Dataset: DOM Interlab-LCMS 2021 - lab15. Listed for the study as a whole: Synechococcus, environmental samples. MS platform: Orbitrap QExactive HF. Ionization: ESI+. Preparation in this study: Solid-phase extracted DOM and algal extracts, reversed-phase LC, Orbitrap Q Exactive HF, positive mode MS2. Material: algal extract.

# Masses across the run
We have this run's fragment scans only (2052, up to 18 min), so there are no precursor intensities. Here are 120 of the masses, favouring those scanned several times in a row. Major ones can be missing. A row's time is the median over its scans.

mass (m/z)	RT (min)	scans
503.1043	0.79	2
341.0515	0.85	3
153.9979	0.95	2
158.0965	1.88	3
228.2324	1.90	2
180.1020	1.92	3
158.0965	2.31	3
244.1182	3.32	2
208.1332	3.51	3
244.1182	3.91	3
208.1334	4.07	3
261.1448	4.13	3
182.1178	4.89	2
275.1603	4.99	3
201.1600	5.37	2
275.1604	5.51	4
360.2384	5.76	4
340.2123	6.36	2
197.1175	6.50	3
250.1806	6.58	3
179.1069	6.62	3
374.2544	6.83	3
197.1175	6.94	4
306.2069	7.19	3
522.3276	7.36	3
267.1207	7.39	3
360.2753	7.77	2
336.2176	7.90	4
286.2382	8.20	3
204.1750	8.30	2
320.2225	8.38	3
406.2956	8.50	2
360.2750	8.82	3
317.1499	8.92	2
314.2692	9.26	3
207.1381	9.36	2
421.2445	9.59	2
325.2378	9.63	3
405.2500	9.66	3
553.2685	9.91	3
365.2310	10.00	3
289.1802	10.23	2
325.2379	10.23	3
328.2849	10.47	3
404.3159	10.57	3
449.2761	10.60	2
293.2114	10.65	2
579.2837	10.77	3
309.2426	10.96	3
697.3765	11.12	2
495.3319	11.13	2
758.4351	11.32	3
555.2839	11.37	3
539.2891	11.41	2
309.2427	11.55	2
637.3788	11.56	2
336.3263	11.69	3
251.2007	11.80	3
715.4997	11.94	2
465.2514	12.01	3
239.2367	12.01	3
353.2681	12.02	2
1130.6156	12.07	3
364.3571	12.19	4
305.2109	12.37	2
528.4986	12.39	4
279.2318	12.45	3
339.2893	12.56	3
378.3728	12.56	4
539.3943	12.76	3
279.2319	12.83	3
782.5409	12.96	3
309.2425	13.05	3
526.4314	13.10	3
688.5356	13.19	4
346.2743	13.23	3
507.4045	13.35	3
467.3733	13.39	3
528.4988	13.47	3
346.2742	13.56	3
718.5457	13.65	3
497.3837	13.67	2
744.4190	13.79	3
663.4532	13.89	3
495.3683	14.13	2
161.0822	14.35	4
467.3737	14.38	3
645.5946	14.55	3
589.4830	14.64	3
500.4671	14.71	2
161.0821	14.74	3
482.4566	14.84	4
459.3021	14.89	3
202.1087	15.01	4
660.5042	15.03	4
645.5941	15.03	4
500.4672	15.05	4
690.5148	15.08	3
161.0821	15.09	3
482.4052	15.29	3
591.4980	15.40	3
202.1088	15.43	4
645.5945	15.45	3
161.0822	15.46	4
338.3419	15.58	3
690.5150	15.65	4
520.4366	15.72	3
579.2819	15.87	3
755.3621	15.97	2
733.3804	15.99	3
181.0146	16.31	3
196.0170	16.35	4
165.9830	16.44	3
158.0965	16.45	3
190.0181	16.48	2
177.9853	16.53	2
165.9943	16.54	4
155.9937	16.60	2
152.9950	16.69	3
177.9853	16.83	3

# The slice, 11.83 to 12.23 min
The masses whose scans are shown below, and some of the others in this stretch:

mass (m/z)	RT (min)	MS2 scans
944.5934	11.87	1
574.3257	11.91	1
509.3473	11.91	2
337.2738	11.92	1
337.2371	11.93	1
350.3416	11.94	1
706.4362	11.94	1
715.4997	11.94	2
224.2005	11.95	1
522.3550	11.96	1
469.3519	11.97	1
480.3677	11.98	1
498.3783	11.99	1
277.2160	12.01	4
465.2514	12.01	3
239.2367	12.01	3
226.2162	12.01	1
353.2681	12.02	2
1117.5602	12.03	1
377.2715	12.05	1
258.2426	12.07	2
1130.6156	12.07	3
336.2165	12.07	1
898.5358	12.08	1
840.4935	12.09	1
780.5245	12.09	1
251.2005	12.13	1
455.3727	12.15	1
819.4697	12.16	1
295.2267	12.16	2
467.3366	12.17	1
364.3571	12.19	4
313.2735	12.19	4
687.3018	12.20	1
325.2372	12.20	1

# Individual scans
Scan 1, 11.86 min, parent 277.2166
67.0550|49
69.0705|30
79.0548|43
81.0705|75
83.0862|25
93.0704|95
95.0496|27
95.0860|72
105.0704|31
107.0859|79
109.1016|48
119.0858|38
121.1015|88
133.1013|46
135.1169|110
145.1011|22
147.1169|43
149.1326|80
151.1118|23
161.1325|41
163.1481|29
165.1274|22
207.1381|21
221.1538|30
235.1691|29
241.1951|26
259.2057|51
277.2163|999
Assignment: The ion is C18H29O2+. Confidence 1.00.
Assigned peaks: 67.0550 C5H7+; 69.0705 C5H9+; 79.0548 C6H7+ (C12H22O2 lost); 81.0705 C6H9+ (C12H20O2 lost); 83.0862 C6H11+ (C12H18O2 lost); 93.0704 C7H9+ (C11H20O2 lost); 95.0496 C6H7O+ (C12H22O lost); 95.0860 C7H11+ (C11H18O2 lost); 105.0704 C8H9+ (C10H20O2 lost); 107.0859 C8H11+ (C10H18O2 lost); 109.1016 C8H13+ (C10H16O2 lost); 119.0858 C9H11+ (C9H18O2 lost); 121.1015 C9H13+ (C9H16O2 lost); 133.1013 C10H13+ (C8H16O2 lost); 135.1169 C10H15+ (C8H14O2 lost); 145.1011 C11H13+ (C7H16O2 lost); 147.1169 C11H15+ (C7H14O2 lost); 149.1326 C11H17+ (C7H12O2 lost); 151.1118 C10H15O+ (C8H14O lost); 161.1325 C12H17+ (C6H12O2 lost); 163.1481 C12H19+ (C6H10O2 lost); 165.1274 C11H17O+ (C7H12O lost); 207.1381 C13H19O2+ (C5H10 lost); 221.1538 C14H21O2+ (C4H8 lost); 235.1691 C15H23O2+ (C3H6 lost); 241.1951 C18H25+ (2 H2O lost); 259.2057 C18H27O+ (H2O lost); 277.2163 precursor

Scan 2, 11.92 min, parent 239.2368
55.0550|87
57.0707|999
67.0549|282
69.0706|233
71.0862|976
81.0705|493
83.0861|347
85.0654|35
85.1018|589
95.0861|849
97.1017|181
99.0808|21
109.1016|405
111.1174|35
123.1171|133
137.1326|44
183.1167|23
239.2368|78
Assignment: The ion is C16H31O+. Confidence 1.00.
Assigned peaks: 55.0550 C4H7+ (C12H24O lost); 57.0707 C4H9+ (C12H22O lost); 67.0549 C5H7+ (C11H24O lost); 69.0706 C5H9+ (C11H22O lost); 71.0862 C5H11+ (C11H20O lost); 81.0705 C6H9+ (C10H22O lost); 83.0861 C6H11+ (C10H20O lost); 85.1018 C6H13+ (C10H18O lost); 95.0861 C7H11+ (C9H20O lost); 97.1017 C7H13+ (C9H18O lost); 109.1016 C8H13+ (C8H18O lost); 123.1171 C9H15+ (C7H16O lost); 137.1326 C10H17+ (C6H14O lost); 239.2368 precursor

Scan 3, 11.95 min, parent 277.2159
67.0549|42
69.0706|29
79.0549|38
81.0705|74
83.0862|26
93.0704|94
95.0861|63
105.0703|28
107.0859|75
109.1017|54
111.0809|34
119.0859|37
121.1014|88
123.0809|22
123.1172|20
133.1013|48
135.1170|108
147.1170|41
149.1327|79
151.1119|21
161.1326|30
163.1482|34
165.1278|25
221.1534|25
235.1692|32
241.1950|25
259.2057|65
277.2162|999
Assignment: The ion is C18H29O2+. Confidence 1.00.
Assigned peaks: 67.0549 C5H7+; 69.0706 C5H9+; 79.0549 C6H7+ (C12H22O2 lost); 81.0705 C6H9+ (C12H20O2 lost); 83.0862 C6H11+ (C12H18O2 lost); 93.0704 C7H9+ (C11H20O2 lost); 95.0861 C7H11+ (C11H18O2 lost); 105.0703 C8H9+ (C10H20O2 lost); 107.0859 C8H11+ (C10H18O2 lost); 109.1017 C8H13+ (C10H16O2 lost); 111.0809 C7H11O+ (C11H18O lost); 119.0859 C9H11+ (C9H18O2 lost); 121.1014 C9H13+ (C9H16O2 lost); 123.0809 C8H11O+ (C10H18O lost); 123.1172 C9H15+ (C9H14O2 lost); 133.1013 C10H13+ (C8H16O2 lost); 135.1170 C10H15+ (C8H14O2 lost); 147.1170 C11H15+ (C7H14O2 lost); 149.1327 C11H17+ (C7H12O2 lost); 151.1119 C10H15O+ (C8H14O lost); 161.1326 C12H17+ (C6H12O2 lost); 163.1482 C12H19+ (C6H10O2 lost); 165.1278 C11H17O+ (C7H12O lost); 221.1534 C14H21O2+ (C4H8 lost); 235.1692 C15H23O2+ (C3H6 lost); 241.1950 C18H25+ (2 H2O lost); 259.2057 C18H27O+ (H2O lost); 277.2162 precursor

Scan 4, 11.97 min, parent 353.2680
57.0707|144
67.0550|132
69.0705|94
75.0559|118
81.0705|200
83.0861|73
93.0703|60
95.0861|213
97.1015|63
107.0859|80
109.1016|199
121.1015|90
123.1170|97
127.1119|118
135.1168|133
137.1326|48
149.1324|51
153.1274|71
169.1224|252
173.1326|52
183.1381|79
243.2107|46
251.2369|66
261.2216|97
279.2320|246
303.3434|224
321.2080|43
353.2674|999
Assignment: Fragments with one fitting formula: 149.1324 C11H17+, 137.1326 C10H17+, 135.1168 C10H15+, 127.1119 C8H15O+, 123.1170 C9H15+, 121.1015 C9H13+, 109.1016 C8H13+, 107.0859 C8H11+, 97.1015 C7H13+, 95.0861 C7H11+, 93.0703 C7H9+, 83.0861 C6H11+, 81.0705 C6H9+, 75.0559 C2H7N2O+, 69.0705 C5H9+, 67.0550 C5H7+, 57.0707 C4H9+. Formula: undetermined. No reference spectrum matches.

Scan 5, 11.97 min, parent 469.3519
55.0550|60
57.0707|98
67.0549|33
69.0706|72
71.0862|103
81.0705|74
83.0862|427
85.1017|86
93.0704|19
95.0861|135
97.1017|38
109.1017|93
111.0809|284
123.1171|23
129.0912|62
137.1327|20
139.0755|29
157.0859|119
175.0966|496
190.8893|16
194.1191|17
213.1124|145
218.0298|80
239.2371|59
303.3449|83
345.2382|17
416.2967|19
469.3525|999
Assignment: Best ion formula, uncertain: C27H49O6+. Confidence 0.88.
Assigned peaks: 55.0550 C4H7+; 57.0707 C4H9+; 67.0549 C5H7+; 69.0706 C5H9+; 71.0862 C5H11+; 81.0705 C6H9+; 83.0862 C6H11+; 85.1017 C6H13+; 95.0861 C7H11+; 97.1017 C7H13+; 109.1017 C8H13+; 111.0809 C7H11O+; 123.1171 C9H15+; 129.0912 C7H13O2+; 139.0755 C8H11O2+; 157.0859 C8H13O3+; 175.0966 C8H15O4+; 213.1124 C11H17O4+; 239.2371 C16H31O+; 469.3525 precursor

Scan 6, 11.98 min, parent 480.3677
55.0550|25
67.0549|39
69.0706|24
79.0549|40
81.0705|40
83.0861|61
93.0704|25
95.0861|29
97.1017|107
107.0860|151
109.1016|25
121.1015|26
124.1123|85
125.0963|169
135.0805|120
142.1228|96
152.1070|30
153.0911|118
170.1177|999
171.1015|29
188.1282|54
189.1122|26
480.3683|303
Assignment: The ion is C28H50NO5+. Confidence 0.93.
Assigned peaks: 79.0549 C6H7+; 81.0705 C6H9+; 83.0861 C6H11+; 97.1017 C7H13+; 107.0860 C8H11+; 124.1123 C8H14N+; 125.0963 C8H13O+; 135.0805 C9H11O+; 142.1228 C8H16NO+; 153.0911 C9H13O2+; 170.1177 C9H16NO2+; 188.1282 C9H18NO3+; 480.3683 precursor

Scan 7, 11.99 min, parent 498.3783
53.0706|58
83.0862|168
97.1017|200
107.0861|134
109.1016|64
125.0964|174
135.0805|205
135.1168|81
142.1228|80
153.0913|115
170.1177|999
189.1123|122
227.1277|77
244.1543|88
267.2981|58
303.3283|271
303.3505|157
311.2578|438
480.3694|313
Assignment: Ion C28H52NO6+, likely [M+H]+ of C28H51NO6; structure open. Confidence 0.96.
Candidates for C28H51NO6 [M+H]+, with the chance of each: CCCCCCC=CCCCCCCCC(=O)OC(CO)COC(=O)CCCCCCCC(N)=O (in silico) (0.09); CCCCCCC=CCCCCCCCC(=O)OCC(O)COC(=O)CCCCCCCC(N)=O (in silico) (0.04); not listed (0.87)
Assigned peaks: 83.0862 C6H11+; 97.1017 C7H13+; 107.0861 C8H11+; 109.1016 C8H13+; 125.0964 C8H13O+; 135.0805 C9H11O+; 135.1168 C10H15+; 142.1228 C8H16NO+; 153.0913 C9H13O2+; 170.1177 C9H16NO2+; 189.1123 C9H17O4+; 227.1277 C12H19O4+; 244.1543 C12H22NO4+; 480.3694 C28H50NO5+ (H2O lost)

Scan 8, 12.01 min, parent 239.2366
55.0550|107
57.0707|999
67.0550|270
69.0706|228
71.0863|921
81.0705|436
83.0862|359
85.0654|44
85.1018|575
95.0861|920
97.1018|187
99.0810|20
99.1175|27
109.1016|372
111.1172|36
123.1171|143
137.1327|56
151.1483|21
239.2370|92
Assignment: The ion is C16H31O+. Confidence 1.00.
Assigned peaks: 55.0550 C4H7+ (C12H24O lost); 57.0707 C4H9+ (C12H22O lost); 67.0550 C5H7+ (C11H24O lost); 69.0706 C5H9+ (C11H22O lost); 71.0863 C5H11+ (C11H20O lost); 81.0705 C6H9+ (C10H22O lost); 83.0862 C6H11+ (C10H20O lost); 85.0654 C5H9O+ (C11H22 lost); 85.1018 C6H13+ (C10H18O lost); 95.0861 C7H11+ (C9H20O lost); 97.1018 C7H13+ (C9H18O lost); 109.1016 C8H13+ (C8H18O lost); 123.1171 C9H15+ (C7H16O lost); 137.1327 C10H17+ (C6H14O lost); 239.2370 precursor

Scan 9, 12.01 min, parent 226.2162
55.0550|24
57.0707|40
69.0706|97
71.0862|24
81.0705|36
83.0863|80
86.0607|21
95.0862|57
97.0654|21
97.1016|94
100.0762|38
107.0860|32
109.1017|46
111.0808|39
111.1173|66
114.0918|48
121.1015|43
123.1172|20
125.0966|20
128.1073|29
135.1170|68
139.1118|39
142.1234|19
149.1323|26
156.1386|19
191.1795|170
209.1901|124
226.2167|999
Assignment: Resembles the [M+H]+ spectrum of FA 18:1 amide (m/z 282.2791); the precursor differs by -C4H8. 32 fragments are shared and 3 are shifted. That gives C14H27NO ([M+H]+). Reads as C4H8 fewer (shorter chain).
Assigned peaks: 55.0550 C4H7+ (C10H21NO lost); 57.0707 C4H9+ (C10H19NO lost); 69.0706 C5H9+ (C9H19NO lost); 71.0862 C5H11+ (C9H17NO lost); 81.0705 C6H9+ (C8H19NO lost); 83.0863 C6H11+ (C8H17NO lost); 86.0607 C4H8NO+ (C10H20 lost); 95.0862 C7H11+ (C7H17NO lost); 97.0654 C6H9O+ (C8H19N lost); 97.1016 C7H13+ (C7H15NO lost); 100.0762 C5H10NO+ (C9H18 lost); 107.0860 C8H11+; 109.1017 C8H13+ (C6H15NO lost); 111.0808 C7H11O+ (C7H17N lost); 111.1173 C8H15+ (C6H13NO lost); 114.0918 C6H12NO+ (C8H16 lost); 121.1015 C9H13+; 123.1172 C9H15+ (C5H13NO lost); 125.0966 C8H13O+ (C6H15N lost); 128.1073 C7H14NO+ (C7H14 lost); 139.1118 C9H15O+ (C5H13N lost); 142.1234 C8H16NO+ (C6H12 lost); 149.1323 C11H17+; 156.1386 C9H18NO+ (C5H10 lost); 191.1795 C14H23+ (H2O + NH3 lost); 209.1901 C14H25O+ (NH3 lost); 226.2167 precursor

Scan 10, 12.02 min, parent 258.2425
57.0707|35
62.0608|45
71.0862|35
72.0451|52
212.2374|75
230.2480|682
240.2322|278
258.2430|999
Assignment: Ion C15H32NO2+, likely [M+H]+ of C15H31NO2; structure open. Confidence 0.93.
Candidates for C15H31NO2 [M+H]+, with the chance of each: CCCCCCCCCCCCN(C=O)CCO (in silico) (0.20); not listed (0.80)
Assigned peaks: 57.0707 C4H9+; 62.0608 C2H8NO+ (C13H24O lost); 71.0862 C5H11+ (C10H21NO2 lost); 72.0451 C3H6NO+ (C12H26O lost); 212.2374 C14H30N+ (CH2O2 lost); 230.2480 C14H32NO+ (CO lost); 240.2322 C15H30NO+ (H2O lost); 258.2430 precursor

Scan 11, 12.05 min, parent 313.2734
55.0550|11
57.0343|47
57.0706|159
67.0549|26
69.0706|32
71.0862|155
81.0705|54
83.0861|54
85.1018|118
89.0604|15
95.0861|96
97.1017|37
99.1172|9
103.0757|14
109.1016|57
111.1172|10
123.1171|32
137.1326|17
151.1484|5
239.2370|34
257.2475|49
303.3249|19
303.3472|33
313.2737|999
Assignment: The ion is C19H37O3+. Confidence 1.00.
Assigned peaks: 55.0550 C4H7+; 57.0343 C3H5O+; 57.0706 C4H9+; 67.0549 C5H7+; 69.0706 C5H9+; 71.0862 C5H11+; 81.0705 C6H9+; 83.0861 C6H11+; 85.1018 C6H13+; 95.0861 C7H11+; 97.1017 C7H13+; 99.1172 C7H15+; 103.0757 C5H11O2+; 109.1016 C8H13+; 111.1172 C8H15+; 123.1171 C9H15+ (C10H22O3 lost); 137.1326 C10H17+ (C9H20O3 lost); 239.2370 C16H31O+ (C3H6O2 lost); 257.2475 C16H33O2+ (C3H4O lost); 313.2737 precursor

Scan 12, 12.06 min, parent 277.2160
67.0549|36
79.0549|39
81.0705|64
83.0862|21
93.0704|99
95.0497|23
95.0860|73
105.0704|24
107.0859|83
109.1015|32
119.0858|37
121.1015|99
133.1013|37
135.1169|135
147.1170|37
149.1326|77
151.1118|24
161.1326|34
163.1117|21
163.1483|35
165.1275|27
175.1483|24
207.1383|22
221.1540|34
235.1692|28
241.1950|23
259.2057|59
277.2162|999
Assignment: The ion is C18H29O2+. Confidence 1.00.
Assigned peaks: 67.0549 C5H7+; 79.0549 C6H7+ (C12H22O2 lost); 81.0705 C6H9+ (C12H20O2 lost); 83.0862 C6H11+ (C12H18O2 lost); 93.0704 C7H9+ (C11H20O2 lost); 95.0497 C6H7O+ (C12H22O lost); 95.0860 C7H11+ (C11H18O2 lost); 105.0704 C8H9+ (C10H20O2 lost); 107.0859 C8H11+ (C10H18O2 lost); 109.1015 C8H13+ (C10H16O2 lost); 119.0858 C9H11+ (C9H18O2 lost); 121.1015 C9H13+ (C9H16O2 lost); 133.1013 C10H13+ (C8H16O2 lost); 135.1169 C10H15+ (C8H14O2 lost); 147.1170 C11H15+ (C7H14O2 lost); 149.1326 C11H17+ (C7H12O2 lost); 151.1118 C10H15O+ (C8H14O lost); 161.1326 C12H17+ (C6H12O2 lost); 163.1117 C11H15O+ (C7H14O lost); 163.1483 C12H19+ (C6H10O2 lost); 165.1275 C11H17O+ (C7H12O lost); 175.1483 C13H19+ (C5H10O2 lost); 207.1383 C13H19O2+ (C5H10 lost); 221.1540 C14H21O2+ (C4H8 lost); 235.1692 C15H23O2+ (C3H6 lost); 241.1950 C18H25+ (2 H2O lost); 259.2057 C18H27O+ (H2O lost); 277.2162 precursor

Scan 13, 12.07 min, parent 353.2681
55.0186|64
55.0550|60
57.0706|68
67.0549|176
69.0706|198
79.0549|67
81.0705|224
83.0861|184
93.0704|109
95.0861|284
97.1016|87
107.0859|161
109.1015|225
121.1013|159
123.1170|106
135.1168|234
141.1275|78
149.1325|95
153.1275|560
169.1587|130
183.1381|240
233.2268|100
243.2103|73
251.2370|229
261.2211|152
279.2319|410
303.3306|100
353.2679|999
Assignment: The ion is C21H37O4+. Confidence 1.00.
Assigned peaks: 55.0186 C3H3O+; 55.0550 C4H7+; 57.0706 C4H9+; 67.0549 C5H7+; 69.0706 C5H9+; 79.0549 C6H7+; 81.0705 C6H9+; 83.0861 C6H11+; 93.0704 C7H9+; 95.0861 C7H11+; 97.1016 C7H13+; 107.0859 C8H11+; 109.1015 C8H13+; 121.1013 C9H13+; 123.1170 C9H15+; 135.1168 C10H15+; 141.1275 C9H17O+; 149.1325 C11H17+; 153.1275 C10H17O+; 169.1587 C11H21O+ (C10H16O3 lost); 183.1381 C11H19O2+ (C10H18O2 lost); 233.2268 C17H29+ (C4H8O4 lost); 251.2370 C17H31O+ (C4H6O3 lost); 279.2319 C18H31O2+ (C3H6O2 lost); 353.2679 precursor

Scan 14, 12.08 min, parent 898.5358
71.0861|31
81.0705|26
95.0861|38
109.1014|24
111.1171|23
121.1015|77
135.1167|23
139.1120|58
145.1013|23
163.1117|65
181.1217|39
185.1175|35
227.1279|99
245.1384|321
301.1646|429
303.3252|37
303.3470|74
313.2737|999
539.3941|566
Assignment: Ion C43H80NO18+, likely [M+NH4]+ of C43H76O18; structure open. Confidence 0.79.
Assigned peaks: 121.1015 C9H13+; 139.1120 C9H15O+; 163.1117 C11H15O+; 227.1279 C12H19O4+; 245.1384 C12H21O5+; 301.1646 C15H25O6+; 313.2737 C19H37O3+; 539.3941 C31H55O7+

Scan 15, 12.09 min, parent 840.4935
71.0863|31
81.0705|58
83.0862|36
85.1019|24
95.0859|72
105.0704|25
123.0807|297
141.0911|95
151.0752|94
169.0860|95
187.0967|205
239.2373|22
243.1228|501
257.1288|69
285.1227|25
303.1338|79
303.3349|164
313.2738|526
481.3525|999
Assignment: Fragments with one fitting formula: 141.0911 C8H13O2+, 123.0807 C8H11O+, 95.0859 C7H11+, 81.0705 C6H9+. Formula: undetermined. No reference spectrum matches.

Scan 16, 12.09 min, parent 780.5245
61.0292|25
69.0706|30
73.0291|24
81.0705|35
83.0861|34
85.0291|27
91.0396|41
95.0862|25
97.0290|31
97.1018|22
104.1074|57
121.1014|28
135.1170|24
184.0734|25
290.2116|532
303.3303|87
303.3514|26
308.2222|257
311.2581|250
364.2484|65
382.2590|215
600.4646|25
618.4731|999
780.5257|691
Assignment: Neutral losses: C6H10O5 to 618.4731. Fragments with one fitting formula: 104.1074 C5H14NO+. Formula: undetermined. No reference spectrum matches.

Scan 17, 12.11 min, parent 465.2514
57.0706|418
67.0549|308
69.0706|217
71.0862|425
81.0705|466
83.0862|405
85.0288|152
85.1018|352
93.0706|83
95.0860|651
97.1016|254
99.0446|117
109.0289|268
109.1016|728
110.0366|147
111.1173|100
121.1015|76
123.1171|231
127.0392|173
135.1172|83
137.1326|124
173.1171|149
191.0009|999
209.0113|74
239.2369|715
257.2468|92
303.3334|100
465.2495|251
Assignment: Fragments with one fitting formula: 137.1326 C10H17+, 135.1172 C10H15+, 127.0392 C6H7O3+, 123.1171 C9H15+, 121.1015 C9H13+, 111.1173 C8H15+, 109.1016 C8H13+, 109.0289 C6H5O2+, 99.0446 C5H7O2+, 97.1016 C7H13+, 95.0860 C7H11+, 93.0706 C7H9+, 85.1018 C6H13+, 85.0288 C4H5O2+, 83.0862 C6H11+, 81.0705 C6H9+, 71.0862 C5H11+, 69.0706 C5H9+, 67.0549 C5H7+, 57.0706 C4H9+. Tentative formulas, best first: C22H41O8S+, score 0.15. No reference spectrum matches.

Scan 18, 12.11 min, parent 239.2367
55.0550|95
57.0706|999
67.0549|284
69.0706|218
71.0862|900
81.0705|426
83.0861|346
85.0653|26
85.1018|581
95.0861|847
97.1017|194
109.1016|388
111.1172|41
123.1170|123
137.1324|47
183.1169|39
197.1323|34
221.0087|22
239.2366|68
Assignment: The ion is C16H31O+. Confidence 1.00. Class: Fatty Acyls.
Assigned peaks: 55.0550 C4H7+ (C12H24O lost); 57.0706 C4H9+ (C12H22O lost); 67.0549 C5H7+ (C11H24O lost); 69.0706 C5H9+ (C11H22O lost); 71.0862 C5H11+ (C11H20O lost); 81.0705 C6H9+ (C10H22O lost); 83.0861 C6H11+ (C10H20O lost); 85.1018 C6H13+ (C10H18O lost); 95.0861 C7H11+ (C9H20O lost); 97.1017 C7H13+ (C9H18O lost); 109.1016 C8H13+ (C8H18O lost); 111.1172 C8H15+ (C8H16O lost); 123.1170 C9H15+ (C7H16O lost); 137.1324 C10H17+ (C6H14O lost); 239.2366 precursor

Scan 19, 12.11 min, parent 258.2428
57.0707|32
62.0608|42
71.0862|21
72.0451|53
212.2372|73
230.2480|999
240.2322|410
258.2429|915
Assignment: Ion C15H32NO2+, likely [M+H]+ of C15H31NO2; structure open. Confidence 0.93.
Assigned peaks: 62.0608 C2H8NO+ (C13H24O lost); 72.0451 C3H6NO+ (C12H26O lost); 212.2372 C14H30N+ (CH2O2 lost); 230.2480 C14H32NO+ (CO lost); 240.2322 C15H30NO+ (H2O lost); 258.2429 precursor

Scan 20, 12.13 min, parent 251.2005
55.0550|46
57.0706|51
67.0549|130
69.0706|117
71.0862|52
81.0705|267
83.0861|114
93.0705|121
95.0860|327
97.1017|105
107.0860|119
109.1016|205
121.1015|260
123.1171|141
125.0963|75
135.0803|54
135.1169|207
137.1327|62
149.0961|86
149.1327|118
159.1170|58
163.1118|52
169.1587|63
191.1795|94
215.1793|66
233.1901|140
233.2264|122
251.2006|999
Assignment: Ion C16H27O2+, likely [M+H]+ of C16H26O2; structure open. Confidence 0.88.
Candidates for C16H26O2 [M+H]+, with the chance of each: Sclareolide, CC1(C)CCCC2(C)C1CCC1(C)OC(=O)CC12 (0.12); not listed (0.88)
Assigned peaks: 55.0550 C4H7+ (C12H20O2 lost); 57.0706 C4H9+ (C12H18O2 lost); 67.0549 C5H7+ (C11H20O2 lost); 69.0706 C5H9+ (C11H18O2 lost); 71.0862 C5H11+ (C11H16O2 lost); 81.0705 C6H9+ (C10H18O2 lost); 83.0861 C6H11+ (C10H16O2 lost); 93.0705 C7H9+ (C9H18O2 lost); 95.0860 C7H11+ (C9H16O2 lost); 97.1017 C7H13+ (C9H14O2 lost); 107.0860 C8H11+ (C8H16O2 lost); 109.1016 C8H13+ (C8H14O2 lost); 121.1015 C9H13+ (C7H14O2 lost); 123.1171 C9H15+ (C7H12O2 lost); 125.0963 C8H13O+ (C8H14O lost); 135.0803 C9H11O+ (C7H16O lost); 135.1169 C10H15+ (C6H12O2 lost); 137.1327 C10H17+ (C6H10O2 lost); 149.0961 C10H13O+ (C6H14O lost); 149.1327 C11H17+ (C5H10O2 lost); 163.1118 C11H15O+ (C5H12O lost); 169.1587 C11H21O+ (C5H6O lost); 191.1795 C14H23+ (C2H4O2 lost); 215.1793 C16H23+ (2 H2O lost); 233.1901 C16H25O+ (H2O lost); 251.2006 precursor

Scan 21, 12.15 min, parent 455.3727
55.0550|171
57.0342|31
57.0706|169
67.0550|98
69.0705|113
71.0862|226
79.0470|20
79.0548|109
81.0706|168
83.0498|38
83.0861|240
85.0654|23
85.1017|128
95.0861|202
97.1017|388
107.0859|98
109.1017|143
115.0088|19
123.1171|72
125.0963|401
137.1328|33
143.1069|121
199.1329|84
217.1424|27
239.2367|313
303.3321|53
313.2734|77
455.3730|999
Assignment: Best ion formula, uncertain: C27H51O5+. Confidence 0.88. Class: Glycerolipids.
Assigned peaks: 55.0550 C4H7+; 57.0342 C3H5O+; 57.0706 C4H9+; 67.0550 C5H7+; 69.0705 C5H9+; 71.0862 C5H11+; 79.0548 C6H7+; 81.0706 C6H9+; 83.0498 C5H7O+; 83.0861 C6H11+; 85.0654 C5H9O+; 85.1017 C6H13+; 95.0861 C7H11+; 97.1017 C7H13+; 107.0859 C8H11+; 109.1017 C8H13+; 123.1171 C9H15+; 125.0963 C8H13O+; 137.1328 C10H17+; 143.1069 C8H15O2+; 199.1329 C11H19O3+; 239.2367 C16H31O+; 455.3730 precursor

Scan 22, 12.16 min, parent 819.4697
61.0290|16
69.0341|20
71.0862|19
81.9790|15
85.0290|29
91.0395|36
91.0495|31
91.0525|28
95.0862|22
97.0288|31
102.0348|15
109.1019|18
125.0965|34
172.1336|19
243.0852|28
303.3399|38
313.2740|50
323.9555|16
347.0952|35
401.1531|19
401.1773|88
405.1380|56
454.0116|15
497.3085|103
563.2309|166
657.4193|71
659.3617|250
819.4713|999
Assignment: Neutral losses: C6H10O5 to 657.4193. Fragments with one fitting formula: 172.1336 C9H18NO2+, 125.0965 C8H13O+, 109.1019 C8H13+, 97.0288 C5H5O2+, 95.0862 C7H11+, 91.0395 C3H7O3+, 85.0290 C4H5O2+, 71.0862 C5H11+, 69.0341 C4H5O+, 61.0290 C2H5O2+. Formula: undetermined. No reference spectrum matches.

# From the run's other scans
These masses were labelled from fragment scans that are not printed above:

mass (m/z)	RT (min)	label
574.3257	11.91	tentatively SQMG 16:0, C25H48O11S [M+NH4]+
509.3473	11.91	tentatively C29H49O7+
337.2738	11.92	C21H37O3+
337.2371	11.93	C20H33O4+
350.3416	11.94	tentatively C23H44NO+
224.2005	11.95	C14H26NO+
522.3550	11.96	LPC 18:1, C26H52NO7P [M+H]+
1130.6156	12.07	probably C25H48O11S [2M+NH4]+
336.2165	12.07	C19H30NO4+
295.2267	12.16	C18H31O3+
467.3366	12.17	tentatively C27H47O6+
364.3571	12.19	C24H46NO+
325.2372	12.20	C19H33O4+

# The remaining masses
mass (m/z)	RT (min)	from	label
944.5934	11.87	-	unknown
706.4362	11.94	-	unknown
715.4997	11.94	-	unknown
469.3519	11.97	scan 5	tentatively C27H49O6+
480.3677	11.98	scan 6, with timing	probably [M+H-H2O]+ of the molecule that gives 498.3783 (C28H51NO6)
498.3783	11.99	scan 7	probably C28H51NO6 [M+H]+
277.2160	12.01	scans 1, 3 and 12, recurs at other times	C18H29O2+ (perhaps background, or a peak's tail)
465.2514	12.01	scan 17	unknown
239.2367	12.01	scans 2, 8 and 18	C16H31O+
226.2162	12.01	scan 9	probably C14H27NO [M+H]+
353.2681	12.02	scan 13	C21H37O4+
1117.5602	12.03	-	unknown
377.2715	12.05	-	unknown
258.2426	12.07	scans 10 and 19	probably C15H31NO2 [M+H]+
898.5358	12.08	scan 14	probably C43H76O18 [M+NH4]+
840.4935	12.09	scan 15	unknown
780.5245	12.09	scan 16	unknown
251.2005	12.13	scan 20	probably C16H26O2 [M+H]+
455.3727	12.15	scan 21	tentatively C27H51O5+
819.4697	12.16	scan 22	unknown
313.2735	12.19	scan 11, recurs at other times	C19H37O3+ (perhaps background, or a peak's tail)
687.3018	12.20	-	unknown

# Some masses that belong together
- At 11.99 min, 2 masses probably come from one molecule, C28H51NO6: 498.3783 [M+H]+ and 480.3677 [M+H-H2O]+.